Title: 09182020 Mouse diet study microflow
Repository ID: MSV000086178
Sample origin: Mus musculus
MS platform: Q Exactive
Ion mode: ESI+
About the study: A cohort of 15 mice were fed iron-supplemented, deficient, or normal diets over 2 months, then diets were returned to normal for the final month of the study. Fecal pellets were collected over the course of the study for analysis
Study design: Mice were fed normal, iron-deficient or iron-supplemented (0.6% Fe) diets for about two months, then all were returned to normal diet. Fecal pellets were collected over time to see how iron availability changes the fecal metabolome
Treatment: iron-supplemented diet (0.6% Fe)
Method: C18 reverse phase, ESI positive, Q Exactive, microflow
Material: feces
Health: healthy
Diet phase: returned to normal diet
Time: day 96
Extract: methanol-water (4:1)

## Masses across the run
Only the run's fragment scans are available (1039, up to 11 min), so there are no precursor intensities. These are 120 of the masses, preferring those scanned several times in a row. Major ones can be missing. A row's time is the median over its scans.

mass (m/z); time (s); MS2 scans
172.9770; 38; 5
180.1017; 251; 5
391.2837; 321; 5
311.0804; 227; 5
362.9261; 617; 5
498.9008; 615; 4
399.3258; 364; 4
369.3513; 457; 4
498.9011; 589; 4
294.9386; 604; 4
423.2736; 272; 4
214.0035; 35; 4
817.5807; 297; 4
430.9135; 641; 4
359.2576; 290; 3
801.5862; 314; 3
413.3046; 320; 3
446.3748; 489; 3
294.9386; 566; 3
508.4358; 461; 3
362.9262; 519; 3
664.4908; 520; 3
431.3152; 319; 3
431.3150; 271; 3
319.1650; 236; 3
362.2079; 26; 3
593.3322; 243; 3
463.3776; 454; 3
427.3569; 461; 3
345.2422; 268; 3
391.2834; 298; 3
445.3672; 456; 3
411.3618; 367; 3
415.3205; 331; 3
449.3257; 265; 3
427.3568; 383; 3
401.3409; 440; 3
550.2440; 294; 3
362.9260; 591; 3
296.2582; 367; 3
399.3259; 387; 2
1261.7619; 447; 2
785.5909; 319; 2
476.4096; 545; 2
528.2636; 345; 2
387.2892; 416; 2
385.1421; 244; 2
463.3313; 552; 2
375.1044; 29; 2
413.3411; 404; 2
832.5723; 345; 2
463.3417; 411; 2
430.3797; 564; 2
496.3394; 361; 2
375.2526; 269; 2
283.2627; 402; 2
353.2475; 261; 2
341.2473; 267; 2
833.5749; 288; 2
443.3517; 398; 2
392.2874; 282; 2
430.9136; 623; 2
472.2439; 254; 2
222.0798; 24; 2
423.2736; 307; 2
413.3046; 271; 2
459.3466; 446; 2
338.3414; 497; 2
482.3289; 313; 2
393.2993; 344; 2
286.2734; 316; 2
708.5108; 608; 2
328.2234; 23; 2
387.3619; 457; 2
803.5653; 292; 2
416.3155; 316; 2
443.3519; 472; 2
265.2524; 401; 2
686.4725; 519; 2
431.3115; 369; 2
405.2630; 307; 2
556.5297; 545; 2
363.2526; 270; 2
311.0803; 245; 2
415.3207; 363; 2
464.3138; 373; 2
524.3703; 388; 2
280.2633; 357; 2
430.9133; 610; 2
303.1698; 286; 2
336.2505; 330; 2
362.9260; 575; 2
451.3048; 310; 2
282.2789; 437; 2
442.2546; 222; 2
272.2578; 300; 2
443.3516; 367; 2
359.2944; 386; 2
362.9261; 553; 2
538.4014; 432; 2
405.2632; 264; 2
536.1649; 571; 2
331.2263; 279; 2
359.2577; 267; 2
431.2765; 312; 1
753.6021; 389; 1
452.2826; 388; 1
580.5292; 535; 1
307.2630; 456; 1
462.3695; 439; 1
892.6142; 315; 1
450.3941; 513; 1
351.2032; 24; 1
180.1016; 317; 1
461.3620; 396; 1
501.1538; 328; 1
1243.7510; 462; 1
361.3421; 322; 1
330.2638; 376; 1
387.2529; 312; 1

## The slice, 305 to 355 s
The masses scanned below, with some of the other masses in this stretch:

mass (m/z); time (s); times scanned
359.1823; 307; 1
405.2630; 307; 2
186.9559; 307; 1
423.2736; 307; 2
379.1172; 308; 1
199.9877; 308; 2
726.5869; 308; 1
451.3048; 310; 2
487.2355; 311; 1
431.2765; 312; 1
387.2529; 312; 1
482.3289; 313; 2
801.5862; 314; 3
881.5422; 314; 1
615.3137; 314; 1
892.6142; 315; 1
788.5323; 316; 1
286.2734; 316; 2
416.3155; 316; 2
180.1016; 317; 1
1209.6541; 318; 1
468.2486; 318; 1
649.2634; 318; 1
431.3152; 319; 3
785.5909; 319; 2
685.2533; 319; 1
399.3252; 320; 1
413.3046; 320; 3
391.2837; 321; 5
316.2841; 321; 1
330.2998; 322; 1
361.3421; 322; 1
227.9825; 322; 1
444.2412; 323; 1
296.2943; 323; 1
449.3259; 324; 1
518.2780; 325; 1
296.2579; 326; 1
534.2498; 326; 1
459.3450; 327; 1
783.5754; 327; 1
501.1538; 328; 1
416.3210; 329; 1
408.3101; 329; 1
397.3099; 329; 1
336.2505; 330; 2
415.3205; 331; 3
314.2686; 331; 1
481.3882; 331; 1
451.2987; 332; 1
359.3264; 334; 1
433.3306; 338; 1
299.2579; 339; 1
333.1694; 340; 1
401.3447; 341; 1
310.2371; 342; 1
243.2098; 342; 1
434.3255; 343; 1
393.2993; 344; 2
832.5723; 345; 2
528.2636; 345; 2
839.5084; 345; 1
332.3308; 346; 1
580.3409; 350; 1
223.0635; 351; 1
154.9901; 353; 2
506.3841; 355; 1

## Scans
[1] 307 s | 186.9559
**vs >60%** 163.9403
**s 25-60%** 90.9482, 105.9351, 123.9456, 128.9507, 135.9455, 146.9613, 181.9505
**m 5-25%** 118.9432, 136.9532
Likely inorganic or metal-containing ion. Confidence 0.80.

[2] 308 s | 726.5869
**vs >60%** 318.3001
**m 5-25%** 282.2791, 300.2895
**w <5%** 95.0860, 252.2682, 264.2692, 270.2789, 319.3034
Ion formula probably C42H80NO8+. Confidence 0.82.
Fragment ions:
- m/z 318.3001 C18H40NO3+
- m/z 300.2895 C18H38NO2+
- m/z 282.2791 C18H36NO+

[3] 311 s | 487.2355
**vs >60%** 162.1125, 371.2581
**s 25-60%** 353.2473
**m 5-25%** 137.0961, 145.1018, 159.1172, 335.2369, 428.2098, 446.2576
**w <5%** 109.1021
Ion formula probably C24H39O8S+. Some main peaks are unassigned, so the spectrum may be mixed.

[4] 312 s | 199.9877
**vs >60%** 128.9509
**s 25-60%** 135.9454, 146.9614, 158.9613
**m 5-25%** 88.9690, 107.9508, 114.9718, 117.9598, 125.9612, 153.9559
Likely inorganic or metal-containing ion. Confidence 0.80.

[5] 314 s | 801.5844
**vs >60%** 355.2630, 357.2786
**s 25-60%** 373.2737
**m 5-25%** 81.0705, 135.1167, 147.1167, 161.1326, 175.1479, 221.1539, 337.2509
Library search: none. Formula: undetermined. Small ions: 161.1326 C12H17+, 147.1167 C11H15+, 135.1167 C10H15+, 81.0705 C6H9+.

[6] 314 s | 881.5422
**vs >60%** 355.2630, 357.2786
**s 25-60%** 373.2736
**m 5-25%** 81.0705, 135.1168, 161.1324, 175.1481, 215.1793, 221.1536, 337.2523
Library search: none. Formula: undetermined. Small ions: 161.1324 C12H17+, 135.1168 C10H15+, 81.0705 C6H9+.

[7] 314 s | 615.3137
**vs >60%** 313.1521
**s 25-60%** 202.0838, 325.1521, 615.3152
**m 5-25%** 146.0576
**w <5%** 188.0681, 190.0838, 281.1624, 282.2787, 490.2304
Likely Urobilinogen, CCC1=C(C)C(Cc2[nH]c(Cc3[nH]c(CC4NC(=O)C(C)=C4CC)c(C)c3CCC(=O)O)c(CCC(=O)O)c2C)NC1=O (C33H44N4O6, [M+Na]+). Confidence 0.74. Class: Tetrapyrroles and derivatives.
Structure candidates for C33H44N4O6 [M+Na]+, most likely first:
- Urobilinogen, CCC1=C(C)C(Cc2[nH]c(Cc3[nH]c(CC4NC(=O)C(C)=C4CC)c(C)c3CCC(=O)O)c(CCC(=O)O)c2C)NC1=O 0.74
- CCC1=C(C)C(Cc2[nH]c(Cc3[nH]c(CC4NC(=O)C(CC)=C4C)c(C)c3CCC(=O)O)c(CCC(=O)O)c2C)NC1=O 0.08
- none of these 0.18
Fragment ions:
- m/z 615.3152 C33H44N4NaO6+ (precursor)
- m/z 313.1521 C16H22N2NaO3+
- m/z 202.0838 C10H13NNaO2+
- m/z 146.0576 C7H9NNaO+

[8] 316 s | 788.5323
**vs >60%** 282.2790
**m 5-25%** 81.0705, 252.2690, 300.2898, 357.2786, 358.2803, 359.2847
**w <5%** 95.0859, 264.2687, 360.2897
A weak lead: SHexCer 36:2;O2, C42H79NO11S, [M+H-H2O]+. Confidence 0.70.
Fragment ions:
- m/z 357.2786 C24H37O2+
- m/z 300.2898 C18H38NO2+
- m/z 282.2790 C18H36NO+
- m/z 264.2687 C18H34N+
- m/z 252.2690 C17H34N+
- m/z 81.0705 C6H9+

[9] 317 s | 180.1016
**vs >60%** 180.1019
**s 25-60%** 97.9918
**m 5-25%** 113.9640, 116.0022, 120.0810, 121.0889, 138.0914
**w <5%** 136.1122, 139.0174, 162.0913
Ion formula probably C10H14NO2+.

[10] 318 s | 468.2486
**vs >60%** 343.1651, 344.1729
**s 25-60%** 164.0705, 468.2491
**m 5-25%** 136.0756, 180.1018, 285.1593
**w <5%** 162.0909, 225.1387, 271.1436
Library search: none. Formula candidates: C26H34N3O5+, score 0.84. If right, neutral C26H33N3O5, [M+H]+. Assuming C26H34N3O5+: assigned product ions: 343.1651 C19H23N2O4+, 285.1593 C17H21N2O2+, 180.1018 C10H14NO2+, 164.0705 C9H10NO2+, 136.0756 C8H10NO+.

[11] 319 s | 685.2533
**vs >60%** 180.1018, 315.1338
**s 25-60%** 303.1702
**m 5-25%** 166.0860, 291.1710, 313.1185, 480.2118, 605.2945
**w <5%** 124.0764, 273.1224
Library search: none. Formula candidates: C33H41N4O10S+, score 0.10.

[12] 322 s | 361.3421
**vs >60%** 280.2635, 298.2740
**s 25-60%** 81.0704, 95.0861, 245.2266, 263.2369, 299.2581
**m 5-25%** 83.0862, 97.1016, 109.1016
Ion formula probably C20H45N2O3+. Another ion of the same compound would help confirm this. Confidence 0.77.
Fragment ions:
- m/z 298.2740 C18H36NO2+
- m/z 280.2635 C18H34NO+
- m/z 109.1016 C8H13+
- m/z 97.1016 C7H13+
- m/z 95.0861 C7H11+
- m/z 83.0862 C6H11+
- m/z 81.0704 C6H9+

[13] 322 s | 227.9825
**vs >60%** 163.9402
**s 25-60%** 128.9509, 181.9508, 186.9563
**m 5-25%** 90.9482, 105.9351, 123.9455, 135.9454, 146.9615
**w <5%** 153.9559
Likely inorganic or metal-containing ion. Confidence 0.80.

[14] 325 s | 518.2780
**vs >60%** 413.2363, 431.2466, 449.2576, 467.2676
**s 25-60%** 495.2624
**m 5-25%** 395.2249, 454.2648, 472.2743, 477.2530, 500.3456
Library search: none. Formula candidates: C25H44NO8S+, score 0.71. If right, neutral C25H43NO8S, [M+H]+. Assuming C25H44NO8S+: fragment formulas: 477.2530 C23H41O8S+, 472.2743 C24H42NO6S+, 449.2576 C22H41O7S+, 431.2466 C22H39O6S+, 413.2363 C22H37O5S+, 395.2249 C22H35O4S+.

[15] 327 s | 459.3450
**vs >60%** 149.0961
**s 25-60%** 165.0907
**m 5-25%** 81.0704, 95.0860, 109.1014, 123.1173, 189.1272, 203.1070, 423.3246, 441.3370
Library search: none. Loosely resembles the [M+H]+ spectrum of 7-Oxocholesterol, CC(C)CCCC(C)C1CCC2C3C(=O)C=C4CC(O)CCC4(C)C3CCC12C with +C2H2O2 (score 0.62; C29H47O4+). Formula candidates: C29H47O4+, score 0.88. Assuming C29H47O4+: fragment formulas: 441.3370 C29H45O3+, 423.3246 C29H43O2+, 203.1070 C13H15O2+, 189.1272 C13H17O+, 165.0907 C10H13O2+, 149.0961 C10H13O+, 123.1173 C9H15+, 109.1014 C8H13+, 95.0860 C7H11+, 81.0704 C6H9+. Mass differences fit 2 H2O to 423.3246.

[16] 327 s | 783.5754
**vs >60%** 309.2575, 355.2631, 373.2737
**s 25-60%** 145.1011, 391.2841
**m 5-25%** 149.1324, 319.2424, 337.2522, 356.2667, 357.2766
Ion formula probably C48H79O8+. The call may need more than this one scan. Confidence 0.59.
Structure candidates for C48H78O8 [M+H]+, most likely first:
- CC(CCC(=O)O)C1CCC2C3C(O)CC4CC(OC(=O)CCC(C)C5CCC6C7C(O)CC8CC(O)CCC8(C)C7CC(O)C56C)CCC4(C)C3CCC12C 0.20
- CC(CCC(=O)OC1CCC2(C)C(C1)CC(O)C1C2CC(O)C2(C)C(C(C)CCC(=O)O)CCC12)C1CCC2C3CCC4CC(O)CCC4(C)C3CC(O)C12C 0.05
- CC(CCC(=O)OC1CCC2(C)C(C1)CC(O)C1C2CC(O)C2(C)C(C(C)CCC(=O)O)CCC12)C1CCC2C3C(O)CC4CC(O)CCC4(C)C3CCC12C 0.04
- none of these 0.71
Fragment ions:
- m/z 391.2841 C24H39O4+
- m/z 373.2737 C24H37O3+
- m/z 355.2631 C24H35O2+
- m/z 337.2522 C24H33O+
- m/z 319.2424 C24H31+
- m/z 309.2575 C23H33+
- m/z 149.1324 C11H17+
- m/z 145.1011 C11H13+

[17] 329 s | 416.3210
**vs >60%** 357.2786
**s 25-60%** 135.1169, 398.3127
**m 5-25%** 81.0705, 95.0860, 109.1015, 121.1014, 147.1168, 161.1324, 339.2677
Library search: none. Formula: undetermined. Small ions: 161.1324 C12H17+, 147.1168 C11H15+, 135.1169 C10H15+, 109.1015 C8H13+, 95.0860 C7H11+, 81.0705 C6H9+.

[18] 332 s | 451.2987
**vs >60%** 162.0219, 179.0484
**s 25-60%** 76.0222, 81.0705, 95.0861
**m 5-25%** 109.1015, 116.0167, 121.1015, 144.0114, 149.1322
Ion formula probably C25H43N2O3S+. Confidence 0.79. Class: Carboxylic acids and derivatives.
Fragment ions:
- m/z 162.0219 C5H8NO3S+
- m/z 149.1322 C11H17+
- m/z 144.0114 C5H6NO2S+
- m/z 116.0167 C4H6NOS+
- m/z 109.1015 C8H13+
- m/z 95.0861 C7H11+
- m/z 81.0705 C6H9+
- m/z 76.0222 C2H6NS+

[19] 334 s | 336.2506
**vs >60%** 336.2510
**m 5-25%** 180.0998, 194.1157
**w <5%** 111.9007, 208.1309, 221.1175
Composition C18H35NNaO3+; not identified further. A better scan would help confirm this. Confidence 0.90.
Structure candidates for C18H35NO3 [M+Na]+, most likely first:
- N-palmitoylglycine, CCCCCCCCCCCCCCCC(=O)NCC(=O)O 0.22
- none of these 0.78
Fragment ions:
- m/z 336.2510 C18H35NNaO3+ (precursor)
- m/z 208.1309 C10H19NNaO2+
- m/z 194.1157 C9H17NNaO2+
- m/z 180.0998 C8H15NNaO2+

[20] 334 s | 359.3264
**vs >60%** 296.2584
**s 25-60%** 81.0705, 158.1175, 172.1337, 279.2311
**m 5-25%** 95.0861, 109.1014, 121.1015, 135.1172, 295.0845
Ion formula probably C20H43N2O3+. Confidence 0.67.
Fragment ions:
- m/z 296.2584 C18H34NO2+
- m/z 172.1337 C9H18NO2+
- m/z 158.1175 C8H16NO2+
- m/z 135.1172 C10H15+
- m/z 109.1014 C8H13+
- m/z 95.0861 C7H11+
- m/z 81.0705 C6H9+

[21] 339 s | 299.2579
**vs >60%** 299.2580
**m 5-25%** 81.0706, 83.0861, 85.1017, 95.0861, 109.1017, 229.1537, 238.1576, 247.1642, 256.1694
A weak lead: MG 15:0, C18H36O4, [M+H-H2O]+. Confidence 0.57.
Fragment ions:
- m/z 299.2580 C18H35O3+ (precursor)
- m/z 109.1017 C8H13+
- m/z 95.0861 C7H11+
- m/z 85.1017 C6H13+
- m/z 83.0861 C6H11+
- m/z 81.0706 C6H9+

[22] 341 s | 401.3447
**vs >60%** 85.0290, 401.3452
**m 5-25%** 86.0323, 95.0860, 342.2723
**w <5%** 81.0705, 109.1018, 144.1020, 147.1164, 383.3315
Ion formula probably C23H46NO4+. The selected precursor is its M+1 isotope peak. Confidence 0.68.

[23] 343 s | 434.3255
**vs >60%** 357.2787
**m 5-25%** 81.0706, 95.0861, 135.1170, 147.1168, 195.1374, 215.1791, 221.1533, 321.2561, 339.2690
Ion formula probably C26H44NO4+. Confidence 0.53.
Fragment ions:
- m/z 357.2787 C24H37O2+ loss of C2H7NO2
- m/z 339.2690 C24H35O+
- m/z 221.1533 C14H21O2+
- m/z 215.1791 C16H23+
- m/z 195.1374 C12H19O2+
- m/z 147.1168 C11H15+
- m/z 135.1170 C10H15+
- m/z 95.0861 C7H11+
- m/z 81.0706 C6H9+

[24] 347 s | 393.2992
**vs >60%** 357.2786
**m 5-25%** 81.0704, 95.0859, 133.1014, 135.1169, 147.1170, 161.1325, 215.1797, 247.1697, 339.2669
Likely Deoxycholic acid, CC(CCC(=O)O)C1CCC2C3CCC4CC(O)CCC4(C)C3CC(O)C12C or a close isomer (C24H40O4, [M+H]+). Confidence 0.70. Class: Steroids and steroid derivatives.
Structure candidates for C24H40O4 [M+H]+, most likely first:
- Deoxycholic acid, CC(CCC(=O)O)C1CCC2C3CCC4CC(O)CCC4(C)C3CC(O)C12C 0.38
- Hyodeoxycholic acid, CC(CCC(=O)O)C1CCC2C3CC(O)C4CC(O)CCC4(C)C3CCC12C 0.11
- ChenoDeoxyCholic acid, CC(CCC(=O)O)C1CCC2C3C(O)CC4CC(O)CCC4(C)C3CCC12C 0.11
- CC(CCC(=O)O)C1CCC2C3CCC4CC(O)CCC4(C)C3C(O)CC12C 0.04
- none of these 0.36
Fragment ions:
- m/z 357.2786 C24H37O2+ loss of 2 H2O
- m/z 247.1697 C16H23O2+
- m/z 215.1797 C16H23+
- m/z 161.1325 C12H17+
- m/z 147.1170 C11H15+
- m/z 135.1169 C10H15+
- m/z 133.1014 C10H13+
- m/z 95.0859 C7H11+
- m/z 81.0704 C6H9+

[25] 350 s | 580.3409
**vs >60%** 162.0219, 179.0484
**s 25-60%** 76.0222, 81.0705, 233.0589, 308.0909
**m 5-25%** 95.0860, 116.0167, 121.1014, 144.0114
Ion formula probably C30H50N3O6S+. Confidence 0.89. Class: Carboxylic acids and derivatives.
Fragment ions:
- m/z 233.0589 C8H13N2O4S+
- m/z 162.0219 C5H8NO3S+
- m/z 144.0114 C5H6NO2S+
- m/z 116.0167 C4H6NOS+
- m/z 95.0860 C7H11+
- m/z 81.0705 C6H9+
- m/z 76.0222 C2H6NS+

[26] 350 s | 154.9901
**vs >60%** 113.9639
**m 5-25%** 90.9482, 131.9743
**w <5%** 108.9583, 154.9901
Likely inorganic or metal-containing ion. Confidence 0.80.

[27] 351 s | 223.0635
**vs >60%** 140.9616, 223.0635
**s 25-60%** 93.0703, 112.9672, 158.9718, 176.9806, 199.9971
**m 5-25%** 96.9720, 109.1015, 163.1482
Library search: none. Formula: undetermined. Small ions: 93.0703 C7H9+.

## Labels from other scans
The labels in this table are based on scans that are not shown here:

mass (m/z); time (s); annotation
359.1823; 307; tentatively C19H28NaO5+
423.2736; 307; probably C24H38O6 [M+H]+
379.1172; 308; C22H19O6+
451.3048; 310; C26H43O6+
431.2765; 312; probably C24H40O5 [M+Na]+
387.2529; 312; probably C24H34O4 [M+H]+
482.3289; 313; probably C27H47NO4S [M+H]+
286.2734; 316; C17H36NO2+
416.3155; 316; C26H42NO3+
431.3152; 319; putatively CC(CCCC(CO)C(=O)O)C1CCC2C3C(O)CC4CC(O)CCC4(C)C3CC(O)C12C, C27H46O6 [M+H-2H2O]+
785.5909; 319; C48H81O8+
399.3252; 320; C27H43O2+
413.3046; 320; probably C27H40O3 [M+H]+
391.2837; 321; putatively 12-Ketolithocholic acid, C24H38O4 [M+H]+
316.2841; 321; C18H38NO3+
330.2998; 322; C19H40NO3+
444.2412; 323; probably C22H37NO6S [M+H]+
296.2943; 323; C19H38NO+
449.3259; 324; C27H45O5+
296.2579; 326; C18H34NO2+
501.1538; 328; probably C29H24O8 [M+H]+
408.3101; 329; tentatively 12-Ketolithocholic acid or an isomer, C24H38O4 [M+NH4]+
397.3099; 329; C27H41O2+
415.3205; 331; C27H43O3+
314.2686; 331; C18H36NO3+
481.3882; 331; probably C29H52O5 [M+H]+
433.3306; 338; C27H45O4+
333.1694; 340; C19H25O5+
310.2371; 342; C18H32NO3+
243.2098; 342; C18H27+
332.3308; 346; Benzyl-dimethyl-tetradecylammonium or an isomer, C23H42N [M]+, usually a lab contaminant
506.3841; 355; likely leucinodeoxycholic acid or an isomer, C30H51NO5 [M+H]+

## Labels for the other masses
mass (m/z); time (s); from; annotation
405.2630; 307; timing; probably [M+H-H2O]+ of the molecule that gives 423.2736 (C24H38O6)
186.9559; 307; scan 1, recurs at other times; probably an inorganic or metal-containing ion (perhaps background, or a peak's tail)
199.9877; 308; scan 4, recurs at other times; probably an inorganic or metal-containing ion (perhaps background, or a peak's tail)
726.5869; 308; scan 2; tentatively C42H80NO8+
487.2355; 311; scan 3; tentatively C24H39O8S+ (the spectrum may be mixed)
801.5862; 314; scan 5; unlabelled
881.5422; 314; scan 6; unlabelled
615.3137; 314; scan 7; likely Urobilinogen, C33H44N4O6 [M+Na]+
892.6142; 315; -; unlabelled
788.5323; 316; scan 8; tentatively SHexCer 36:2;O2, C42H79NO11S [M+H-H2O]+
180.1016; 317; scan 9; tentatively C10H14NO2+
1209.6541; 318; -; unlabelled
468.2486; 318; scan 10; unlabelled
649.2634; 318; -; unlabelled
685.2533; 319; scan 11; unlabelled
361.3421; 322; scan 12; tentatively C20H45N2O3+
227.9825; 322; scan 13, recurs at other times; probably an inorganic or metal-containing ion (perhaps background, or a peak's tail)
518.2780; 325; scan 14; unlabelled
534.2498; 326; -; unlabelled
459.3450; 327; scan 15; unlabelled
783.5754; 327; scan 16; tentatively C48H79O8+
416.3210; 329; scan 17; unlabelled
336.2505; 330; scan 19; probably C18H35NNaO3+
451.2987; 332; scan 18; tentatively C25H43N2O3S+
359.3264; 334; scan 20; tentatively C20H43N2O3+
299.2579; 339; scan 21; tentatively MG 15:0, C18H36O4 [M+H-H2O]+
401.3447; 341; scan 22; perhaps an isotope peak of C23H46NO4+
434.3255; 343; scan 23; tentatively C26H44NO4+
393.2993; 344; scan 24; likely Deoxycholic acid or an isomer, C24H40O4 [M+H]+
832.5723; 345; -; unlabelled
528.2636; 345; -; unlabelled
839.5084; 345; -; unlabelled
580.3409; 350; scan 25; tentatively C30H50N3O6S+
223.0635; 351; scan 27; unlabelled
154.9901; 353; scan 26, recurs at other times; probably an inorganic or metal-containing ion (perhaps background, or a peak's tail)

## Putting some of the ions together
- At 307 s, 2 masses probably come from one molecule, C24H38O6: 423.2736 [M+H]+ and 405.2630 [M+H-H2O]+.